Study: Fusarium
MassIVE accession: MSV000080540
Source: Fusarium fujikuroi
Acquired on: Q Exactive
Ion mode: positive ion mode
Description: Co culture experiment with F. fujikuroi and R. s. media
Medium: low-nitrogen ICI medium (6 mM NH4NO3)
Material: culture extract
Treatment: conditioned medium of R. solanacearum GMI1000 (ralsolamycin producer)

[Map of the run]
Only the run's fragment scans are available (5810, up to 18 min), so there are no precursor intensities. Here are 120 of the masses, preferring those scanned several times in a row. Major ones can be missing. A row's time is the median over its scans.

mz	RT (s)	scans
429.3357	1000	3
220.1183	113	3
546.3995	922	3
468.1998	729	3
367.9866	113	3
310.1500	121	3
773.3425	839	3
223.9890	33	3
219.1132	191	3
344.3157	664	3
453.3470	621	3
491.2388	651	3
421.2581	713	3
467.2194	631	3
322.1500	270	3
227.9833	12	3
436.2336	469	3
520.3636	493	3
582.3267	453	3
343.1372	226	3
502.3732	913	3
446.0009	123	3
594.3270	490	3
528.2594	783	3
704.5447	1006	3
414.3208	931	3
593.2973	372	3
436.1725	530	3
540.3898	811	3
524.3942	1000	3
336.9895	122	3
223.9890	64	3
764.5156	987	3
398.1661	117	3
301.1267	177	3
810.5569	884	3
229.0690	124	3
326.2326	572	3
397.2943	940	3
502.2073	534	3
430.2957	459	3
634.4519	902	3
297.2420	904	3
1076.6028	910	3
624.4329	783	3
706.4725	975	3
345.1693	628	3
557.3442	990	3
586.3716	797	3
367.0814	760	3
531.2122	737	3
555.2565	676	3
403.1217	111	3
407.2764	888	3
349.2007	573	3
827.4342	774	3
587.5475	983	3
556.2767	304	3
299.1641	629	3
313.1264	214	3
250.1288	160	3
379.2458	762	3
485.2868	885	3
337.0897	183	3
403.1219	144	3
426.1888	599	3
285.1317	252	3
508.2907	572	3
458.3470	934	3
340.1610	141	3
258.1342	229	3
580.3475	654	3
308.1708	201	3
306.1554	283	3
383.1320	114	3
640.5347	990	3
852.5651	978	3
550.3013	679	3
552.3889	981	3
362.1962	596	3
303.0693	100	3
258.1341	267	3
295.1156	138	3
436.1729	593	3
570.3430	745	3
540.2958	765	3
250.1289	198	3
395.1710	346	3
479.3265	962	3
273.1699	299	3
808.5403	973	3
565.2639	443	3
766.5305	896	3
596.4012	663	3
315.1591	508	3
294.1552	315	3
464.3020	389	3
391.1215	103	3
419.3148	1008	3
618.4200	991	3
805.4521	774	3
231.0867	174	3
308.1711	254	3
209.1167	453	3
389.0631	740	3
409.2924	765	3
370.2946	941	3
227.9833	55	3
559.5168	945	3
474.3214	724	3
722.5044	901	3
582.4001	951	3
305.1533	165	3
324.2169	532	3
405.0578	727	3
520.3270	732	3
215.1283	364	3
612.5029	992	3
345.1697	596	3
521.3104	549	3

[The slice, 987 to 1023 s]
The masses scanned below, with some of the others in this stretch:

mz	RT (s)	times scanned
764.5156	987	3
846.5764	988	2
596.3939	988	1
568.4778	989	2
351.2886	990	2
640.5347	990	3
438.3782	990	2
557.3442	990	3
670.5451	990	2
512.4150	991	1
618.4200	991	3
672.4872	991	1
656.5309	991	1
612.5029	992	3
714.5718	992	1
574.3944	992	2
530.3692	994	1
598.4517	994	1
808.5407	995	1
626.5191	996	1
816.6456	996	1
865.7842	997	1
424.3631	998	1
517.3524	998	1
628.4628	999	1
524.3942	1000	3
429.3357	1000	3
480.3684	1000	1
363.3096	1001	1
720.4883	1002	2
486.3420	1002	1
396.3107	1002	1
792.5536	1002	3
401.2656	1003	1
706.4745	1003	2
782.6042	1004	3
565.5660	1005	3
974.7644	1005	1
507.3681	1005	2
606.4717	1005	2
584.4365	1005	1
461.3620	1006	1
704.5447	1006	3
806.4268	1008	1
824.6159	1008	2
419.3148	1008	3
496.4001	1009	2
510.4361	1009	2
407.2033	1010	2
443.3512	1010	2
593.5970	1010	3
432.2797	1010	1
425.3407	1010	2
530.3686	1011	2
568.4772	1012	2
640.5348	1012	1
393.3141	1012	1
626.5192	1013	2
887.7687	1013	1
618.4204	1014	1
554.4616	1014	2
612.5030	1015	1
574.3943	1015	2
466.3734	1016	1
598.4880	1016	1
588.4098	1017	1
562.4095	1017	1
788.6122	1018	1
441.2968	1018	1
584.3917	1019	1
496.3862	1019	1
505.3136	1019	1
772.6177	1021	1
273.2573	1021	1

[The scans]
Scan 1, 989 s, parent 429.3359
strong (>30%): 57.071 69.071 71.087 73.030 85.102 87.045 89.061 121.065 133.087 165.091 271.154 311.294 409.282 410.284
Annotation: Fragments: 311.294 C20H39O2+, 165.091 C10H13O2+, 85.102 C6H13+, 73.030 C3H5O2+, 71.087 C5H11+, 57.071 C4H9+. Best ion formula, uncertain: C28H45O3+.

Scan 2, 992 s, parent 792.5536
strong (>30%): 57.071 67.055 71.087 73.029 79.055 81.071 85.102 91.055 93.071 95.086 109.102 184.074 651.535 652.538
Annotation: Neutral losses: C2H8NO4P to 651.535. Fragments: 184.074 C5H15NO4P+, 95.086 C7H11+, 85.102 C6H13+, 81.071 C6H9+, 71.087 C5H11+, 67.055 C5H7+. Composition C45H79NO8P+; not identified further.

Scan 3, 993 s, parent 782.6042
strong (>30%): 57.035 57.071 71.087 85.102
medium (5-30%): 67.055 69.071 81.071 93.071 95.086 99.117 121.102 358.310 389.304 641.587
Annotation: Peaks explained: 85.102 C6H13+, 71.087 C5H11+. Best ion formula, uncertain: C45H85NO7P+. Likely class: Glycerophospholipids.

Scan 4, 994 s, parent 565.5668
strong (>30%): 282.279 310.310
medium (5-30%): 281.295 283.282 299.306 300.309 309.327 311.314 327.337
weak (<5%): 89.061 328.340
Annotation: [M+H]+ of C36H72N2O2; probably N-[2-(hexadecanoylamino)ethyl]octadecanamide, CCCCCCCCCCCCCCCCCC(=O)NCCNC(=O)CCCCCCCCCCCCCCC or a near isomer.

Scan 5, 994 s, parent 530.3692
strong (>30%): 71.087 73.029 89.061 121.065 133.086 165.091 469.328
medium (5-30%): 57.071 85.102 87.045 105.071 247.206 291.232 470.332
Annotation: Fragments: 73.029 C3H5O2+, 71.087 C5H11+. Tentatively CCCCCCCCCc1ccc(OCCOCCOCCOCCOCCOCCC(=O)O)cc1 (C28H48O8, [M+NH4]+).
Ranked candidates for C28H48O8 [M+NH4]+:
- CCCCCCCCCc1ccc(OCCOCCOCCOCCOCCOCCC(=O)O)cc1: 57%
- CCCCCCCCCc1ccc(OCCOCCOCCOCCOCCOCC(=O)OC)cc1: 7%
- not listed: 36%

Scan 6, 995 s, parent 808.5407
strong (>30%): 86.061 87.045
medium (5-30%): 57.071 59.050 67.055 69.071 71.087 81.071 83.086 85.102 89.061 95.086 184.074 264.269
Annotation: Peaks explained: 87.045 C4H7O2+, 71.087 C5H11+. Best ion formula, uncertain: C41H78NO14+.

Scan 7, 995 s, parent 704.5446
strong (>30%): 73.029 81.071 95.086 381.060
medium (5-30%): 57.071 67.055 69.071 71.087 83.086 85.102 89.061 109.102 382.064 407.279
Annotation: Best ion formula, uncertain: C40H75NNaO7+. This ion alone may not settle the call.

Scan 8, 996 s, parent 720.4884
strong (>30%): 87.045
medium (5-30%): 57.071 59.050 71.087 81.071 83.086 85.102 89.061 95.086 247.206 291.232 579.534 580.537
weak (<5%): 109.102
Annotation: Assigned ions: 87.045 C4H7O2+, 85.102 C6H13+, 71.087 C5H11+, 57.071 C4H9+. Ion C37H70NO12+, likely [M+NH4]+ of C37H66O12; structure open.
Ranked candidates for C37H66O12 [M+NH4]+:
- CCCCCCCCCc1ccc(OCCOCCOCCOCCOCCOCCOCCOCCOCCOCCOC(C)=O)cc1: 14%
- CCCCCCCCCc1ccc(OCCOCCOCCOCCOCCOCCOCCOCCOCCOCCC(=O)OC)cc1: 12%
- not listed: 74%

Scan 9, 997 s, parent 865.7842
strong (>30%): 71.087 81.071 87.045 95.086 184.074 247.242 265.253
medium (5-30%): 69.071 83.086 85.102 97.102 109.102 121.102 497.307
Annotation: By mass alone: 95.086 C7H11+, 87.045 C4H7O2+, 83.086 C6H11+, 81.071 C6H9+, 71.087 C5H11+. No formula scored well. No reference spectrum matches.

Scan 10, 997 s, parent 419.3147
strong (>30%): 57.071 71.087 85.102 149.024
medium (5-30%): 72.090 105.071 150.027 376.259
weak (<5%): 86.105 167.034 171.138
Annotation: Candidate ion formulas, none certain: C26H43O4+, score 0.68. If C26H43O4+: fragments: 149.024 C8H5O3+, 85.102 C6H13+, 71.087 C5H11+, 57.071 C4H9+. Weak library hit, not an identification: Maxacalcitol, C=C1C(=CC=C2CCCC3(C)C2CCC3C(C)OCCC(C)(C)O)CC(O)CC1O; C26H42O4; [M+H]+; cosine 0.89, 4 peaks. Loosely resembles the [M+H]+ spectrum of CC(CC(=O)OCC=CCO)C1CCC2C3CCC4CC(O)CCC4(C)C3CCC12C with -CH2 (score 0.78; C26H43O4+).

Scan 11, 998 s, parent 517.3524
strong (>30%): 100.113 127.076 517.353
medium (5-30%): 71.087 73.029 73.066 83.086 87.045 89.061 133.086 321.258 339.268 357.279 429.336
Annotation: By mass alone: 127.076 C7H11O2+, 100.113 C6H14N+, 89.061 C4H9O2+, 87.045 C4H7O2+, 73.029 C3H5O2+. No formula scored well. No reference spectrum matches.

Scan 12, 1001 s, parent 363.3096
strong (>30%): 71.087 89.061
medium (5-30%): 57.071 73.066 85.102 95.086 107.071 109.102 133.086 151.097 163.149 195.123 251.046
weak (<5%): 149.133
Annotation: Fragment formulas: 195.123 C8H19O5+, 85.102 C6H13+, 71.087 C5H11+, 57.071 C4H9+. [M+H]+ of C20H42O5. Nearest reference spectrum 3,6,9,12-Tetraoxatetracosan-1-ol, CCCCCCCCCCCCOCCOCCOCCOCCO; the fit is partial, so an isomer is as likely. Branching and double-bond position are not determined by this spectrum.

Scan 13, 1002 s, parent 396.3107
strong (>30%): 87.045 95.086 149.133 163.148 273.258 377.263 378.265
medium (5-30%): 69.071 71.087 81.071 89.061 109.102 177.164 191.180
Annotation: Ion C23H42NO4+, likely [M+NH4]+ of C23H38O4; structure open. Likely class: Prenol lipids.

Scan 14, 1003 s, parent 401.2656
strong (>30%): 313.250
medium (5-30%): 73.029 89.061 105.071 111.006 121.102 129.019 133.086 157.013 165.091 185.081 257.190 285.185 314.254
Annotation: Comes out with scan 12, and the two masses fit one molecule, C20H42O5, as [M+H]+ there and [M+K]+ here. From this scan alone: Assigned ions: 313.250 C20H34NaO+, 185.081 C9H13O4+, 129.019 C5H5O4+, 111.006 C3H4NaO3+. Ion C23H38NaO4+, likely [M+Na]+ of C23H38O4; structure open.

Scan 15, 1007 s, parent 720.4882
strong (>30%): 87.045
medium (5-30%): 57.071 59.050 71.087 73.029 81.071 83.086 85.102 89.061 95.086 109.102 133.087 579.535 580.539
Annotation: Fragment formulas: 95.086 C7H11+, 87.045 C4H7O2+, 85.102 C6H13+, 71.087 C5H11+, 59.050 C3H7O+, 57.071 C4H9+. Ion C37H70NO12+, likely [M+NH4]+ of C37H66O12; structure open.
Ranked candidates for C37H66O12 [M+NH4]+:
- CCCCCCCCCc1ccc(OCCOCCOCCOCCOCCOCCOCCOCCOCCOCCOC(C)=O)cc1: 14%
- CCCCCCCCCc1ccc(OCCOCCOCCOCCOCCOCCOCCOCCOCCOCCC(=O)OC)cc1: 12%
- not listed: 74%

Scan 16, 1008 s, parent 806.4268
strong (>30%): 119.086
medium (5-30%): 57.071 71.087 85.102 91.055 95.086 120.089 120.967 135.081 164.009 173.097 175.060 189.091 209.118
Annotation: By mass alone: 119.086 C9H11+, 95.086 C7H11+, 91.055 C7H7+, 85.102 C6H13+, 71.087 C5H11+. No formula scored well. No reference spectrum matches.

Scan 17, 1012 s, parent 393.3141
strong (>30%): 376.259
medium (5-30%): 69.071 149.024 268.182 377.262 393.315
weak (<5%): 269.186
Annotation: Best ion formula, uncertain: C28H41O+. This spectrum alone may not be enough to confirm it. Much of the strong signal is not assigned to this ion.

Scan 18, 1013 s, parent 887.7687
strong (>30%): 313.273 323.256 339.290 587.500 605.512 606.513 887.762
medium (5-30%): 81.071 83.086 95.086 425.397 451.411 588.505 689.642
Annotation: By mass alone: 95.086 C7H11+, 83.086 C6H11+, 81.071 C6H9+. No formula scored well. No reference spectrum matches.

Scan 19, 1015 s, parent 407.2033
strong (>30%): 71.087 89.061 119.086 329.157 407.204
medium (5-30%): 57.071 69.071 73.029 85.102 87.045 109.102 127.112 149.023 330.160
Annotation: Neutral losses: C6H6 to 329.157. By mass alone: 119.086 C9H11+, 89.061 C4H9O2+, 87.045 C4H7O2+, 85.102 C6H13+, 71.087 C5H11+. Candidate ion formulas, none certain: C20H32NaO7+, score 0.21; C17H31N2O9+, score 0.09. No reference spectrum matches.

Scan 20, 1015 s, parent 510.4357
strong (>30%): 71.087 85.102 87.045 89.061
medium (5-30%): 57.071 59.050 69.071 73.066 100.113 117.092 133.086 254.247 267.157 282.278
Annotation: Fragment formulas: 87.045 C4H7O2+, 71.087 C5H11+. Tentatively CCCCCCCCCCCCCCCOCCOCCOCCOCCOCCOCCO or a related isomer (C27H56O7, [M+NH4]+).
Ranked candidates for C27H56O7 [M+NH4]+:
- CCCCCCCCCCCCCCCOCCOCCOCCOCCOCCOCCO: 34%
- CCCCCCCCCCCCOCC(C)OCC(C)OCC(C)OCCOCCOCCO: 8%
- CCCCCCCCCCCCOCCOCCOCCOCCOCCOCCOC(C)C: 5%
- not listed: 53%

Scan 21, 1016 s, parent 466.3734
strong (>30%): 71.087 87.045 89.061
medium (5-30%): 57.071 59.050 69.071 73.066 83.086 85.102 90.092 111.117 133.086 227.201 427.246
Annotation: Fragments: 87.045 C4H7O2+, 85.102 C6H13+, 71.087 C5H11+, 57.071 C4H9+. Best ion formula, uncertain: C24H52NO7+.
Ranked candidates for C24H48O7 [M+NH4]+:
- CCCCCCCCCCCCCCOCCOCCOCCOCCOCC(=O)O: 25%
- CCCCCCCCCCCCOCCOCCOCCOCCOCCOC(C)=O: 5%
- not listed: 70%

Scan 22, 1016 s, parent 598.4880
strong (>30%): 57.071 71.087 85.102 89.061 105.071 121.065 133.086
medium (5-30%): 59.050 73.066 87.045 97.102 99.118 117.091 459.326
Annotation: Assigned product ions: 71.087 C5H11+, 57.071 C4H9+. Ion C31H68NO9+, likely [M+NH4]+ of C31H64O9; structure open.
Ranked candidates for C31H64O9 [M+NH4]+:
- CCCCCCCCCCCCOCC(C)OCC(C)OCC(C)OCCOCCOCCOCCOCCO: 20%
- CCCCCCCCCCCCCCCOCCOCCOCCOCCOCCOCCOCCOCCO: 12%
- CCCCCCCCCCCCCOCC(C)OCC(C)OCCOCCOCCOCCOCCOCCO: 6%
- not listed: 62%

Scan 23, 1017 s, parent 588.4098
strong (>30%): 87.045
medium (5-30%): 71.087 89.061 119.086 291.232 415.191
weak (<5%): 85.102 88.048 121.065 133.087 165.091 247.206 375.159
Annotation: Fragments: 291.232 C19H31O2+, 247.206 C17H27O+, 119.086 C9H11+, 87.045 C4H7O2+, 85.102 C6H13+, 71.087 C5H11+. Tentatively CCCCCCCCCc1ccc(OCCOCCOCCOCCOCCOCCOCCOC(C)=O)cc1 (C31H54O9, [M+NH4]+).
Ranked candidates for C31H54O9 [M+NH4]+:
- CCCCCCCCCc1ccc(OCCOCCOCCOCCOCCOCCOCCOC(C)=O)cc1: 66%
- not listed: 34%

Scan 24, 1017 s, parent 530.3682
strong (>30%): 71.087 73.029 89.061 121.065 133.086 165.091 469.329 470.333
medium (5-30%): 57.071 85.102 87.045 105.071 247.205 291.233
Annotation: Assigned ions: 291.233 C19H31O2+, 165.091 C10H13O2+, 105.071 C8H9+, 85.102 C6H13+, 73.029 C3H5O2+, 71.087 C5H11+. Tentatively CCCCCCCCCc1ccc(OCCOCCOCCOCCOCCOCCC(=O)O)cc1 (C28H48O8, [M+NH4]+).
Ranked candidates for C28H48O8 [M+NH4]+:
- CCCCCCCCCc1ccc(OCCOCCOCCOCCOCCOCCC(=O)O)cc1: 57%
- CCCCCCCCCc1ccc(OCCOCCOCCOCCOCCOCC(=O)OC)cc1: 7%
- not listed: 36%

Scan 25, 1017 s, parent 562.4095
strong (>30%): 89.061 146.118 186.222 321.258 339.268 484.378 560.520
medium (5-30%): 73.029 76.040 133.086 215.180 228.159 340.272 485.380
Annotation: Fragment formulas: 484.378 C31H50NO3+, 339.268 C24H35O+, 215.180 C16H23+, 186.222 C12H28N+, 146.118 C7H16NO2+, 76.040 C2H6NO2+. Best ion formula, uncertain: C33H56NO6+.

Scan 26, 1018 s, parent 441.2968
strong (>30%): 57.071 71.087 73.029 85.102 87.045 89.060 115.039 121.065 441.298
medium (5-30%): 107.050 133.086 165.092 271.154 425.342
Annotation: Tentatively Diisononyl phthalate, CC(C)CCCCCCOC(=O)c1ccccc1C(=O)OCCCCCCC(C)C or a related isomer (C26H42O4, [M+Na]+). This ion alone may not settle the call.

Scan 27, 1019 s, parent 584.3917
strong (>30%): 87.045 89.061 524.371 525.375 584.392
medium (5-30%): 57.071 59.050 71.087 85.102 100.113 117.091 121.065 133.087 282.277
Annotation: Neutral losses: C2H4O2 to 524.371. Ion C33H55NNaO6+, likely [M+Na]+ of C33H55NO6; structure open. This ion alone may not settle the call.

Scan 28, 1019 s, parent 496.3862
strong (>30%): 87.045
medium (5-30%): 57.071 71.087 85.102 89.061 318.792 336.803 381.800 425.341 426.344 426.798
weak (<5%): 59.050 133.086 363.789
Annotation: By mass alone: 89.061 C4H9O2+, 87.045 C4H7O2+, 85.102 C6H13+, 71.087 C5H11+. No formula scored well. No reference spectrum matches.

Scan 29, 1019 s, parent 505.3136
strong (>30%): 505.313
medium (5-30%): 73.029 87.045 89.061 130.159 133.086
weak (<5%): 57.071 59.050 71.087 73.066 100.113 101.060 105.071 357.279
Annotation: By mass alone: 130.159 C8H20N+, 105.071 C8H9+, 89.061 C4H9O2+, 87.045 C4H7O2+, 73.029 C3H5O2+. No formula scored well. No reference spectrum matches.

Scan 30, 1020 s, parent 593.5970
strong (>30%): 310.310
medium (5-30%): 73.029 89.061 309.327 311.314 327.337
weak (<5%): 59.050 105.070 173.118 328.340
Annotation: [M+H]+ of C38H76N2O2; probably CCCCCCCCCCCCCCCCCC(=O)NCCNC(=O)CCCCCCCCCCCCCCCCC or a near isomer.

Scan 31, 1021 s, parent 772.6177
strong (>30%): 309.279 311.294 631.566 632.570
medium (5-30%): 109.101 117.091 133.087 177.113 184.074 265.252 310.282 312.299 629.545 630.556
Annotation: By mass alone: 133.087 C6H13O3+, 109.101 C8H13+. No formula scored well. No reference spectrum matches.

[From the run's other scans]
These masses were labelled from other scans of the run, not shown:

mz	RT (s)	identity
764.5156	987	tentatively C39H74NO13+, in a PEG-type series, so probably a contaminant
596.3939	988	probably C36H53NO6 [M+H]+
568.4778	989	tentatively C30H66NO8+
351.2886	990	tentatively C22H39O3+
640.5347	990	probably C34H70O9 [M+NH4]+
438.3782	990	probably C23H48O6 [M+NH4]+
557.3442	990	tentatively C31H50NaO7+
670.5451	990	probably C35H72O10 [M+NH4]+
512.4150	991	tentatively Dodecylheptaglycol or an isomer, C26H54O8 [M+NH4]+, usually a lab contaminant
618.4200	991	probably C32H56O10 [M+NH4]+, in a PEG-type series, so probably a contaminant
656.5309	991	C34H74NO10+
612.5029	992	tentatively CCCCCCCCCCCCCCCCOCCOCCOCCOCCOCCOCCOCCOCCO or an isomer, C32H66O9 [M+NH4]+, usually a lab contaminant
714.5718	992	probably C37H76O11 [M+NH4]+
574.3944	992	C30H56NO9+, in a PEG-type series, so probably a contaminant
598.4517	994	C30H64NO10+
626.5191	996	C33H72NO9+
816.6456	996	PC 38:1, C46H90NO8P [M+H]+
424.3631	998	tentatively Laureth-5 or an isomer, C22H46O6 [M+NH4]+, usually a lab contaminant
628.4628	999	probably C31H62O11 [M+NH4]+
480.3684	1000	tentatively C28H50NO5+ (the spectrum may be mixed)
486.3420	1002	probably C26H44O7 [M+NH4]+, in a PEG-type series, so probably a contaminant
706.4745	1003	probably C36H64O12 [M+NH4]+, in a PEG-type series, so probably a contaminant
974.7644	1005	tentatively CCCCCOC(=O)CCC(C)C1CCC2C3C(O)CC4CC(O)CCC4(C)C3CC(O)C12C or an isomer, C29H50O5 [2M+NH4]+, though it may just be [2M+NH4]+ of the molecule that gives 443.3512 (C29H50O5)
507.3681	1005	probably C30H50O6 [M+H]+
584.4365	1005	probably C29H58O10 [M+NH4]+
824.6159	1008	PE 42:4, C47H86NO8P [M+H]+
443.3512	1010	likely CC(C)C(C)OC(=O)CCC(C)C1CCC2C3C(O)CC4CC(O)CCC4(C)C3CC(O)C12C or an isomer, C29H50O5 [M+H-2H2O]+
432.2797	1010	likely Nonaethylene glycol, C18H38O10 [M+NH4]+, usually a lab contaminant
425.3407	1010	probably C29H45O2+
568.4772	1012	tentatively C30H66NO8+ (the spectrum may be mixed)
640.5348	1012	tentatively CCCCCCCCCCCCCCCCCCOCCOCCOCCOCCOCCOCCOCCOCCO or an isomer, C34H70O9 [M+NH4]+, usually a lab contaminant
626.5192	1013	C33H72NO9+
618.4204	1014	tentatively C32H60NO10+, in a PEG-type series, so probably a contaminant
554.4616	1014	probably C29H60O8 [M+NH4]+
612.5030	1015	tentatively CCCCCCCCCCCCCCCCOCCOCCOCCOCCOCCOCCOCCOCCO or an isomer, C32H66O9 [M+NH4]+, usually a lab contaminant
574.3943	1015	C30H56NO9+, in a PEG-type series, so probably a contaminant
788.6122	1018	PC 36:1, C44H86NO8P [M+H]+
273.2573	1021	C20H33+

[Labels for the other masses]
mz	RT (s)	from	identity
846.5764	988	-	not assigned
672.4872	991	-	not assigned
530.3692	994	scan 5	tentatively CCCCCCCCCc1ccc(OCCOCCOCCOCCOCCOCCC(=O)O)cc1, C28H48O8 [M+NH4]+, usually a lab contaminant
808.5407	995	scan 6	tentatively C41H78NO14+
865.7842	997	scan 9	not assigned
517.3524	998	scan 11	not assigned
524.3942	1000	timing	probably [M+NH4]+ of the molecule that gives 507.3681 (C30H50O6)
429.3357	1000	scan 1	tentatively C28H45O3+
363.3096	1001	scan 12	tentatively 3,6,9,12-Tetraoxatetracosan-1-ol or an isomer, C20H42O5 [M+H]+, usually a lab contaminant
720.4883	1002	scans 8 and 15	probably C37H66O12 [M+NH4]+, in a PEG-type series, so probably a contaminant
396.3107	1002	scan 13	probably C23H38O4 [M+NH4]+
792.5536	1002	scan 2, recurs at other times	C45H79NO8P+ (perhaps background, or a peak's tail)
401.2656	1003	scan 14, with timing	probably C23H38O4 [M+Na]+, though it may just be [M+K]+ of the molecule that gives 363.3096 (tentatively 3,6,9,12-Tetraoxatetracosan-1-ol or an isomer), usually a lab contaminant
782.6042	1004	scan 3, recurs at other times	tentatively C45H85NO7P+ (perhaps background, or a peak's tail)
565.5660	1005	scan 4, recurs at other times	likely N-[2-(hexadecanoylamino)ethyl]octadecanamide or an isomer, C36H72N2O2 [M+H]+, usually a lab contaminant (perhaps background, or a peak's tail)
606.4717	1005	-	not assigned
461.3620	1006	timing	probably [M+H-H2O]+ of the molecule that gives 443.3512 (C29H50O5)
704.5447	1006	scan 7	tentatively C40H75NNaO7+
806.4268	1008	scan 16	not assigned
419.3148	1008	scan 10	not assigned
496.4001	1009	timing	probably [M+NH4]+ of the molecule that gives 443.3512 (C29H50O5)
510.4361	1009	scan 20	tentatively CCCCCCCCCCCCCCCOCCOCCOCCOCCOCCOCCO or an isomer, C27H56O7 [M+NH4]+, usually a lab contaminant
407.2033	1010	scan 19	not assigned
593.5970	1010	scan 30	likely CCCCCCCCCCCCCCCCCC(=O)NCCNC(=O)CCCCCCCCCCCCCCCCC or an isomer, C38H76N2O2 [M+H]+, usually a lab contaminant
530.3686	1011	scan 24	tentatively CCCCCCCCCc1ccc(OCCOCCOCCOCCOCCOCCC(=O)O)cc1, C28H48O8 [M+NH4]+, usually a lab contaminant
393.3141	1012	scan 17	tentatively C28H41O+ (the spectrum may be mixed)
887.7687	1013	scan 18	not assigned
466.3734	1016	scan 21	tentatively C24H52NO7+
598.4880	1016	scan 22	probably C31H64O9 [M+NH4]+
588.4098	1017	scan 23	tentatively CCCCCCCCCc1ccc(OCCOCCOCCOCCOCCOCCOCCOC(C)=O)cc1, C31H54O9 [M+NH4]+, usually a lab contaminant
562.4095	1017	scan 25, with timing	probably [M+H]+ of the molecule that gives 584.3917 (C33H55NO6)
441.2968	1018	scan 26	tentatively Diisononyl phthalate or an isomer, C26H42O4 [M+Na]+, usually a lab contaminant
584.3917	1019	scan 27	probably C33H55NO6 [M+Na]+
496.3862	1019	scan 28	not assigned
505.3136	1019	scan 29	not assigned
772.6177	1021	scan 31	not assigned

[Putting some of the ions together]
- At 1005 s, 2 masses probably come from one molecule, C30H50O6: 507.3681 [M+H]+ and 524.3942 [M+NH4]+.
- At 1010 s, 3 masses probably come from one molecule, likely CC(C)C(C)OC(=O)CCC(C)C1CCC2C3C(O)CC4CC(O)CCC4(C)C3CC(O)C12C or an isomer (C29H50O5): 443.3512 [M+H-2H2O]+, 496.4001 [M+NH4]+ and 461.3620 [M+H-H2O]+.
- At 1019 s, 2 masses probably come from one molecule, C33H55NO6: 584.3917 [M+Na]+ and 562.4095 [M+H]+.